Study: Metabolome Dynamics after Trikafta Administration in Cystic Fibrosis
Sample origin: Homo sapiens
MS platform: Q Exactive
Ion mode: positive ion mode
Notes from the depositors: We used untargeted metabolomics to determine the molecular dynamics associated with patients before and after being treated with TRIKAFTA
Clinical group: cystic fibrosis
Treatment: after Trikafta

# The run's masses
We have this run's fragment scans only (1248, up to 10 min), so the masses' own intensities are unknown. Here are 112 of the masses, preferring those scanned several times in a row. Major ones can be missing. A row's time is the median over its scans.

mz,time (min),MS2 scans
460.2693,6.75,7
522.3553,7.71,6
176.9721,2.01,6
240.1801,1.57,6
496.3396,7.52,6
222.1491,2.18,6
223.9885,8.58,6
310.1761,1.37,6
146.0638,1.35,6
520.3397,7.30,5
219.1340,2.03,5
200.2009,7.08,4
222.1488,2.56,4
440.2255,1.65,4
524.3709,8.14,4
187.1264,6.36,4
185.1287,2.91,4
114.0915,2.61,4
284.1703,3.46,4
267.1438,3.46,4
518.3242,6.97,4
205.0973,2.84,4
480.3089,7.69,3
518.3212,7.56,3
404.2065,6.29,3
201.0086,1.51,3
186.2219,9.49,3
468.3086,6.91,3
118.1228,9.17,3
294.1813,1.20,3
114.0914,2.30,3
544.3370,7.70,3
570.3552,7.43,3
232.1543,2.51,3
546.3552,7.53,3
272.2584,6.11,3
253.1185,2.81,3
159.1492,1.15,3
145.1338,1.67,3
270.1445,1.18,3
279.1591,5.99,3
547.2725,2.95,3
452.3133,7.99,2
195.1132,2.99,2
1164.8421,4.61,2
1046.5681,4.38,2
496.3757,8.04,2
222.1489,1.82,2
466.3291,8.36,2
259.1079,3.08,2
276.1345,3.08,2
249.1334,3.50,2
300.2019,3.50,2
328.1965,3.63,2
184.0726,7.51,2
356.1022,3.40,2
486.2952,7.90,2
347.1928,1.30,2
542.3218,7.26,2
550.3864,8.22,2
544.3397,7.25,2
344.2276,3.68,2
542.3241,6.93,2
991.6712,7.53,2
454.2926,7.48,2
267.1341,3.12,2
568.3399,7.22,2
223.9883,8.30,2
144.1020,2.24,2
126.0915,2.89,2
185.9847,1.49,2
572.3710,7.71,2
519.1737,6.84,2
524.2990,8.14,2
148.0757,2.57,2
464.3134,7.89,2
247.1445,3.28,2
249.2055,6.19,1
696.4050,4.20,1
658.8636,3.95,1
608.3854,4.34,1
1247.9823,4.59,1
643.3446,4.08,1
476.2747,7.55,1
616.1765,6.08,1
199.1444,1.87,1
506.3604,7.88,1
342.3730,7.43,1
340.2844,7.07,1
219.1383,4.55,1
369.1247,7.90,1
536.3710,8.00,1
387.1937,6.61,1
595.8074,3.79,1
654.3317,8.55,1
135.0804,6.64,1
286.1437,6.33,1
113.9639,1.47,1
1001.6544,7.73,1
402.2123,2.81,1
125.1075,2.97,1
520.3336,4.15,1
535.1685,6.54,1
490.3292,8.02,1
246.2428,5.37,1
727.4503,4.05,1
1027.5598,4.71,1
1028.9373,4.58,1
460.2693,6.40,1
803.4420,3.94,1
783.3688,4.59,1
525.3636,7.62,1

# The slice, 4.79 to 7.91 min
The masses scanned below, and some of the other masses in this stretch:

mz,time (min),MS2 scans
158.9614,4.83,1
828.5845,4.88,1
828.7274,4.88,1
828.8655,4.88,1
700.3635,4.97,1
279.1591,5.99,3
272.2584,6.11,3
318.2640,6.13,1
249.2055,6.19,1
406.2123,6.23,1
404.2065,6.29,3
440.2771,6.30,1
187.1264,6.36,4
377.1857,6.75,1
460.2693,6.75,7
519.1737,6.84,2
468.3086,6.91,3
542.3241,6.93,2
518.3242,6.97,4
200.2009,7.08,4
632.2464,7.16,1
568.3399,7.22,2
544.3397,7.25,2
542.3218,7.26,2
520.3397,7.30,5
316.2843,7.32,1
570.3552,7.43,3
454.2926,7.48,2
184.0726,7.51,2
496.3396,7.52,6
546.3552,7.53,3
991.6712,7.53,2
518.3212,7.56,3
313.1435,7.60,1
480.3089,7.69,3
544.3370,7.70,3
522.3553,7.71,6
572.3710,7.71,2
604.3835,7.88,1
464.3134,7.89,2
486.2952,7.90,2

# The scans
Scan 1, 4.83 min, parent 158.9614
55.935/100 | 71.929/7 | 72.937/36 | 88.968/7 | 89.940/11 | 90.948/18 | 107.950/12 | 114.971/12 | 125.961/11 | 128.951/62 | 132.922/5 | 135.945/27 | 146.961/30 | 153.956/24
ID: Reads as salt cluster ion. Confidence 0.80.

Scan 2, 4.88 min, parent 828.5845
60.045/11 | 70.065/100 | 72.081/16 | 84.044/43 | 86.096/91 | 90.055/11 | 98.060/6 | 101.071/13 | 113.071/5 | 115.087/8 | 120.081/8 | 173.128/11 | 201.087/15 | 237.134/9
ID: Best ion formula, uncertain: C46H78N5O8+. Confidence 0.52.
Annotated peaks: 60.045: C2H6NO+; 70.065: C4H8N+; 72.081: C4H10N+; 84.044: C4H6NO+; 86.096: C5H12N+; 90.055: C3H8NO2+; 98.060: C5H8NO+; 101.071: C4H9N2O+; 113.071: C5H9N2O+; 115.087: C5H11N2O+; 120.081: C8H10N+; 173.128: C8H17N2O2+; 201.087: C8H13N2O4+; 237.134: C11H17N4O2+

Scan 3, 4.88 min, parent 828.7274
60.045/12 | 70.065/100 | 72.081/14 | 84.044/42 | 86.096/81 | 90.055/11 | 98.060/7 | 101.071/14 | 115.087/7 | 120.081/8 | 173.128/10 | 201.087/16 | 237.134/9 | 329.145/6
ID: Small ions: 173.128 C8H17N2O2+, 120.081 C8H10N+, 115.087 C5H11N2O+, 101.071 C4H9N2O+, 98.060 C5H8NO+, 90.055 C3H8NO2+, 86.096 C5H12N+, 84.044 C4H6NO+, 72.081 C4H10N+, 70.065 C4H8N+, 60.045 C2H6NO+. Often a marker: 86.096 (leucine or isoleucine immonium), 84.044 (glutamate or glutamine fragment), 70.065 (proline immonium); isomers are possible. No confident formula. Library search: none.

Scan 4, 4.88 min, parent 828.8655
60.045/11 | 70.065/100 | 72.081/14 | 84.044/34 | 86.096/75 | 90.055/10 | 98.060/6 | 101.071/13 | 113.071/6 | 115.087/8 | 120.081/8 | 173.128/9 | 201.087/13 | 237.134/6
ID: Small ions: 173.128 C8H17N2O2+, 120.081 C8H10N+, 115.087 C5H11N2O+, 113.071 C5H9N2O+, 101.071 C4H9N2O+, 98.060 C5H8NO+, 90.055 C3H8NO2+, 86.096 C5H12N+, 84.044 C4H6NO+, 72.081 C4H10N+, 70.065 C4H8N+, 60.045 C2H6NO+. Often a marker: 86.096 (leucine or isoleucine immonium), 84.044 (glutamate or glutamine fragment), 70.065 (proline immonium); isomers are possible. No confident formula. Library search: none.

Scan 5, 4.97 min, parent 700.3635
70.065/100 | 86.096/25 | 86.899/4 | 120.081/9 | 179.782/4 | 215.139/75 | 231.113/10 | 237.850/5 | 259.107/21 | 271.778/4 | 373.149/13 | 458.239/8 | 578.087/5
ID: C34H50N7O9+; most likely C34H49N7O9 as [M+H]+. No structure assigned. Confidence 0.95.
Annotated peaks: 70.065: C4H8N+; 86.096: C5H12N+; 120.081: C8H10N+; 215.139: C10H19N2O3+; 231.113: C13H15N2O2+; 259.107: C14H15N2O3+; 373.149: C17H25O9+
Candidates for C34H49N7O9 [M+H]+, with the chance of each: CCC(C)C(NC(=O)CNC(=O)CNC(=O)C(Cc1ccccc1)NC(=O)C1CCC(=O)N1)C(=O)N1CCCC1C(=O)NC(C(=O)O)C(C)C (in silico) (16%); CC(C)CC(NC(=O)CNC(=O)CNC(=O)C(Cc1ccccc1)NC(=O)C1CCC(=O)N1)C(=O)N1CCCC1C(=O)NC(C(=O)O)C(C)C (in silico) (6%); something else (78%)

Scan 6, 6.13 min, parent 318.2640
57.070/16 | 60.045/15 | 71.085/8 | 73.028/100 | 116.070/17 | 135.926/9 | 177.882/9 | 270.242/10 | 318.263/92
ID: Best ion formula, uncertain: C17H36NO4+. Confidence 0.88.
Annotated peaks: 57.070: C4H9+; 60.045: C2H6NO+; 71.085: C5H11+; 73.028: C3H5O2+; 116.070: C5H10NO2+; 270.242: C16H32NO2+; 318.263: C17H36NO4+ precursor

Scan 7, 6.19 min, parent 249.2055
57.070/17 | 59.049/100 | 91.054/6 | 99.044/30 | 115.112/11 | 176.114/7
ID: C13H29O4+; most likely C13H28O4 as [M+H]+. No structure assigned. Confidence 0.96.
Annotated peaks: 57.070: C4H9+; 59.049: C3H7O+; 91.054: C7H7+; 99.044: C5H7O2+; 115.112: C7H15O+
Candidates for C13H28O4 [M+H]+, with the chance of each: Tri(propylene glycol) butyl ether, CCCCOCC(C)OCC(C)OCC(C)O (11%); 2-[2-(2-butoxypropoxy)propoxy]propan-1-ol, CCCCOC(C)COC(C)COC(C)CO (4%); 3-[3-(3-butoxypropoxy)propoxy]propan-1-ol, CCCCOCCCOCCCOCCCO (3%); something else (82%)

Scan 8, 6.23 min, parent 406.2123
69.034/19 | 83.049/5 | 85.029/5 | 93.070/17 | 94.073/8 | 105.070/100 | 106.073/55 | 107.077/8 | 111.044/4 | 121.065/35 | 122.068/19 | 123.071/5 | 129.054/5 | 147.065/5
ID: Best ion formula, uncertain: C24H28N3O3+. Confidence 0.58.
Annotated peaks: 69.034: C4H5O+; 83.049: C5H7O+; 85.029: C4H5O2+; 93.070: C7H9+; 105.070: C8H9+; 121.065: C8H9O+; 129.054: C6H9O3+

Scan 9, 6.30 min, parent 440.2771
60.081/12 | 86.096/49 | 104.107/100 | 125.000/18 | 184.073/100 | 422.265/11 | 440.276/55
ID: [M+H]+ of LPC 12:0, C20H42NO7P (rule-based lipid annotation). The spectrum gives chain length, not branching or attachment site.
Annotated peaks: 60.081: C3H10N+; 86.096: C5H12N+; 104.107: C5H14NO+; 125.000: C2H6O4P+; 184.073: C5H15NO4P+; 422.265: C20H41NO6P+; 440.276: C20H43NO7P+ precursor

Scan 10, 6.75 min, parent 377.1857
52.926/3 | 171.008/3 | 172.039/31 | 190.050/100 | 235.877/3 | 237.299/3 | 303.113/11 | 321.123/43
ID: Mass differences fit C4H8 to 321.123. Tentative formulas, best first: C23H25N2O3+ 0.85. Top candidate: [M+H]+ of C23H24N2O3. Assuming C23H25N2O3+: assigned ions: 321.123 C19H17N2O3+, 303.113 C19H15N2O2+, 190.050 C10H8NO3+, 172.039 C10H6NO2+. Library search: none.

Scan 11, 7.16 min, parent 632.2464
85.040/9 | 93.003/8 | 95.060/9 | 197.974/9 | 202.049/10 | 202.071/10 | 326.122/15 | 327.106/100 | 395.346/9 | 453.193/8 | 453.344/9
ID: Small ions: 95.060 C5H7N2+, 85.040 C3H5N2O+. No confident formula. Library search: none.

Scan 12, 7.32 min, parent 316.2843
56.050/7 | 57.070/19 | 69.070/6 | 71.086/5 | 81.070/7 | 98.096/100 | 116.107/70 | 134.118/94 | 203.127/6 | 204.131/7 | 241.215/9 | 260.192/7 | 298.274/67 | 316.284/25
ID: Tentatively N,N-bis(2-hydroxypropyl)dodecanamide, CCCCCCCCCCCC(=O)N(CC(C)O)CC(C)O or a related isomer (C18H37NO3, [M+H]+). Confidence 0.60.
Annotated peaks: 56.050: C3H6N+; 57.070: C4H9+; 69.070: C5H9+; 71.086: C5H11+; 81.070: C6H9+; 98.096: C6H12N+; 116.107: C6H14NO+; 134.118: C6H16NO2+; 298.274: C18H36NO2+; 316.284: C18H38NO3+ precursor

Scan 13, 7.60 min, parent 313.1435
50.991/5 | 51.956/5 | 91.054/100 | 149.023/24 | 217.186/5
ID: Tentatively Benzyl butyl phthalate, CCCCOC(=O)c1ccccc1C(=O)OCc1ccccc1 or a related isomer (C19H20O4, [M+H]+). Confidence 0.68.
Annotated peaks: 91.054: C7H7+; 149.023: C8H5O3+

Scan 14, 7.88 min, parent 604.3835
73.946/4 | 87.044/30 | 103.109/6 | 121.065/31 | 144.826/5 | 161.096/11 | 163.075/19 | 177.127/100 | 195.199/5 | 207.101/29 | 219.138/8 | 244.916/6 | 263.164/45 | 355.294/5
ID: Likely Cc1cc(CCC(=O)OCCOCCOCCOC(=O)CCc2cc(C)c(O)c(C(C)(C)C)c2)cc(C(C)(C)C)c1O (C34H50O8, [M+NH4]+). Confidence 0.83.
Annotated peaks: 87.044: C4H7O2+; 121.065: C8H9O+; 161.096: C11H13O+; 163.075: C10H11O2+; 177.127: C12H17O+; 207.101: C12H15O3+; 219.138: C14H19O2+; 263.164: C16H23O3+
Candidates for C34H50O8 [M+NH4]+, with the chance of each: Cc1cc(CCC(=O)OCCOCCOCCOC(=O)CCc2cc(C)c(O)c(C(C)(C)C)c2)cc(C(C)(C)C)c1O (83%); something else (17%)

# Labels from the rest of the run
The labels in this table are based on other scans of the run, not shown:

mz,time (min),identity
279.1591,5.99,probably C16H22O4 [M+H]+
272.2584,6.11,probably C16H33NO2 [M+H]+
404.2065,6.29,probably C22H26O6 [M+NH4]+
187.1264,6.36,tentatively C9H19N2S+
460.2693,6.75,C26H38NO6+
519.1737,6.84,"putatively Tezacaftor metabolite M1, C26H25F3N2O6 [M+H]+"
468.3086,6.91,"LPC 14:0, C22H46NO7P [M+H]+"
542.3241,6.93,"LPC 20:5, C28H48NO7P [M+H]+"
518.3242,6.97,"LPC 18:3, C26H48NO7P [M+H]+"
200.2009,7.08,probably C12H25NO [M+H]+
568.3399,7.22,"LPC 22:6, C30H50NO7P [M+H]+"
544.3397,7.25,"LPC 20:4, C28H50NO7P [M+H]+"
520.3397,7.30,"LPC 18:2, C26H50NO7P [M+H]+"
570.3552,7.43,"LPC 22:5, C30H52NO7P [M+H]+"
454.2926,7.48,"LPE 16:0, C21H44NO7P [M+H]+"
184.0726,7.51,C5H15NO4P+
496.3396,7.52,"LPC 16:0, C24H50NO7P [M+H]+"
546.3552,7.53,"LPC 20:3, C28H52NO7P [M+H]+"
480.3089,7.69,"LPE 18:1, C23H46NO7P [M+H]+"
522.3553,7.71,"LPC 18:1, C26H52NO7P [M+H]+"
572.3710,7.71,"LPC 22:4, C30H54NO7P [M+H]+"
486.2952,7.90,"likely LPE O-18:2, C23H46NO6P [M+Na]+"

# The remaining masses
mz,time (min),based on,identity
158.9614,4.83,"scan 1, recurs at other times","probably a salt cluster ion (perhaps background, or a peak's tail)"
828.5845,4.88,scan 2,tentatively C46H78N5O8+
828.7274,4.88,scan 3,unlabelled
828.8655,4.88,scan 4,unlabelled
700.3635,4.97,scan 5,probably C34H49N7O9 [M+H]+
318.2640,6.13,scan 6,tentatively C17H36NO4+
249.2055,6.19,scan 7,probably C13H28O4 [M+H]+
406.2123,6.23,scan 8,tentatively C24H28N3O3+
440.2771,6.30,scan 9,"LPC 12:0, C20H42NO7P [M+H]+"
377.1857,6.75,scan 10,unlabelled
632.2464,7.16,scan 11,unlabelled
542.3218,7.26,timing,probably [M+Na]+ of the molecule that gives 520.3397 (LPC 18:2)
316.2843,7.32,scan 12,"tentatively N,N-bis(2-hydroxypropyl)dodecanamide or an isomer, C18H37NO3 [M+H]+, usually a lab contaminant"
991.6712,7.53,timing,probably [2M+H]+ of the molecule that gives 496.3396 (LPC 16:0)
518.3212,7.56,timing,probably [M+Na]+ of the molecule that gives 496.3396 (LPC 16:0)
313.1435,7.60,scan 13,"tentatively Benzyl butyl phthalate or an isomer, C19H20O4 [M+H]+, usually a lab contaminant"
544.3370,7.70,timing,probably [M+Na]+ of the molecule that gives 522.3553 (LPC 18:1)
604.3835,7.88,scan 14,"likely Cc1cc(CCC(=O)OCCOCCOCCOC(=O)CCc2cc(C)c(O)c(C(C)(C)C)c2)cc(C(C)(C)C)c1O, C34H50O8 [M+NH4]+, usually a lab contaminant"
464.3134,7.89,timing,probably [M+H]+ of the molecule that gives 486.2952 (likely LPE O-18:2)

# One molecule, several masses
- At 7.30 min, 2 masses probably come from one molecule, LPC 18:2 (C26H50NO7P): 520.3397 [M+H]+ and 542.3218 [M+Na]+.
- At 7.52 min, 3 masses probably come from one molecule, LPC 16:0 (C24H50NO7P): 496.3396 [M+H]+, 518.3212 [M+Na]+ and 991.6712 [2M+H]+.
- At 7.71 min, 2 masses probably come from one molecule, LPC 18:1 (C26H52NO7P): 522.3553 [M+H]+ and 544.3370 [M+Na]+.
- At 7.90 min, 2 masses probably come from one molecule, likely LPE O-18:2 (C23H46NO6P): 486.2952 [M+Na]+ and 464.3134 [M+H]+.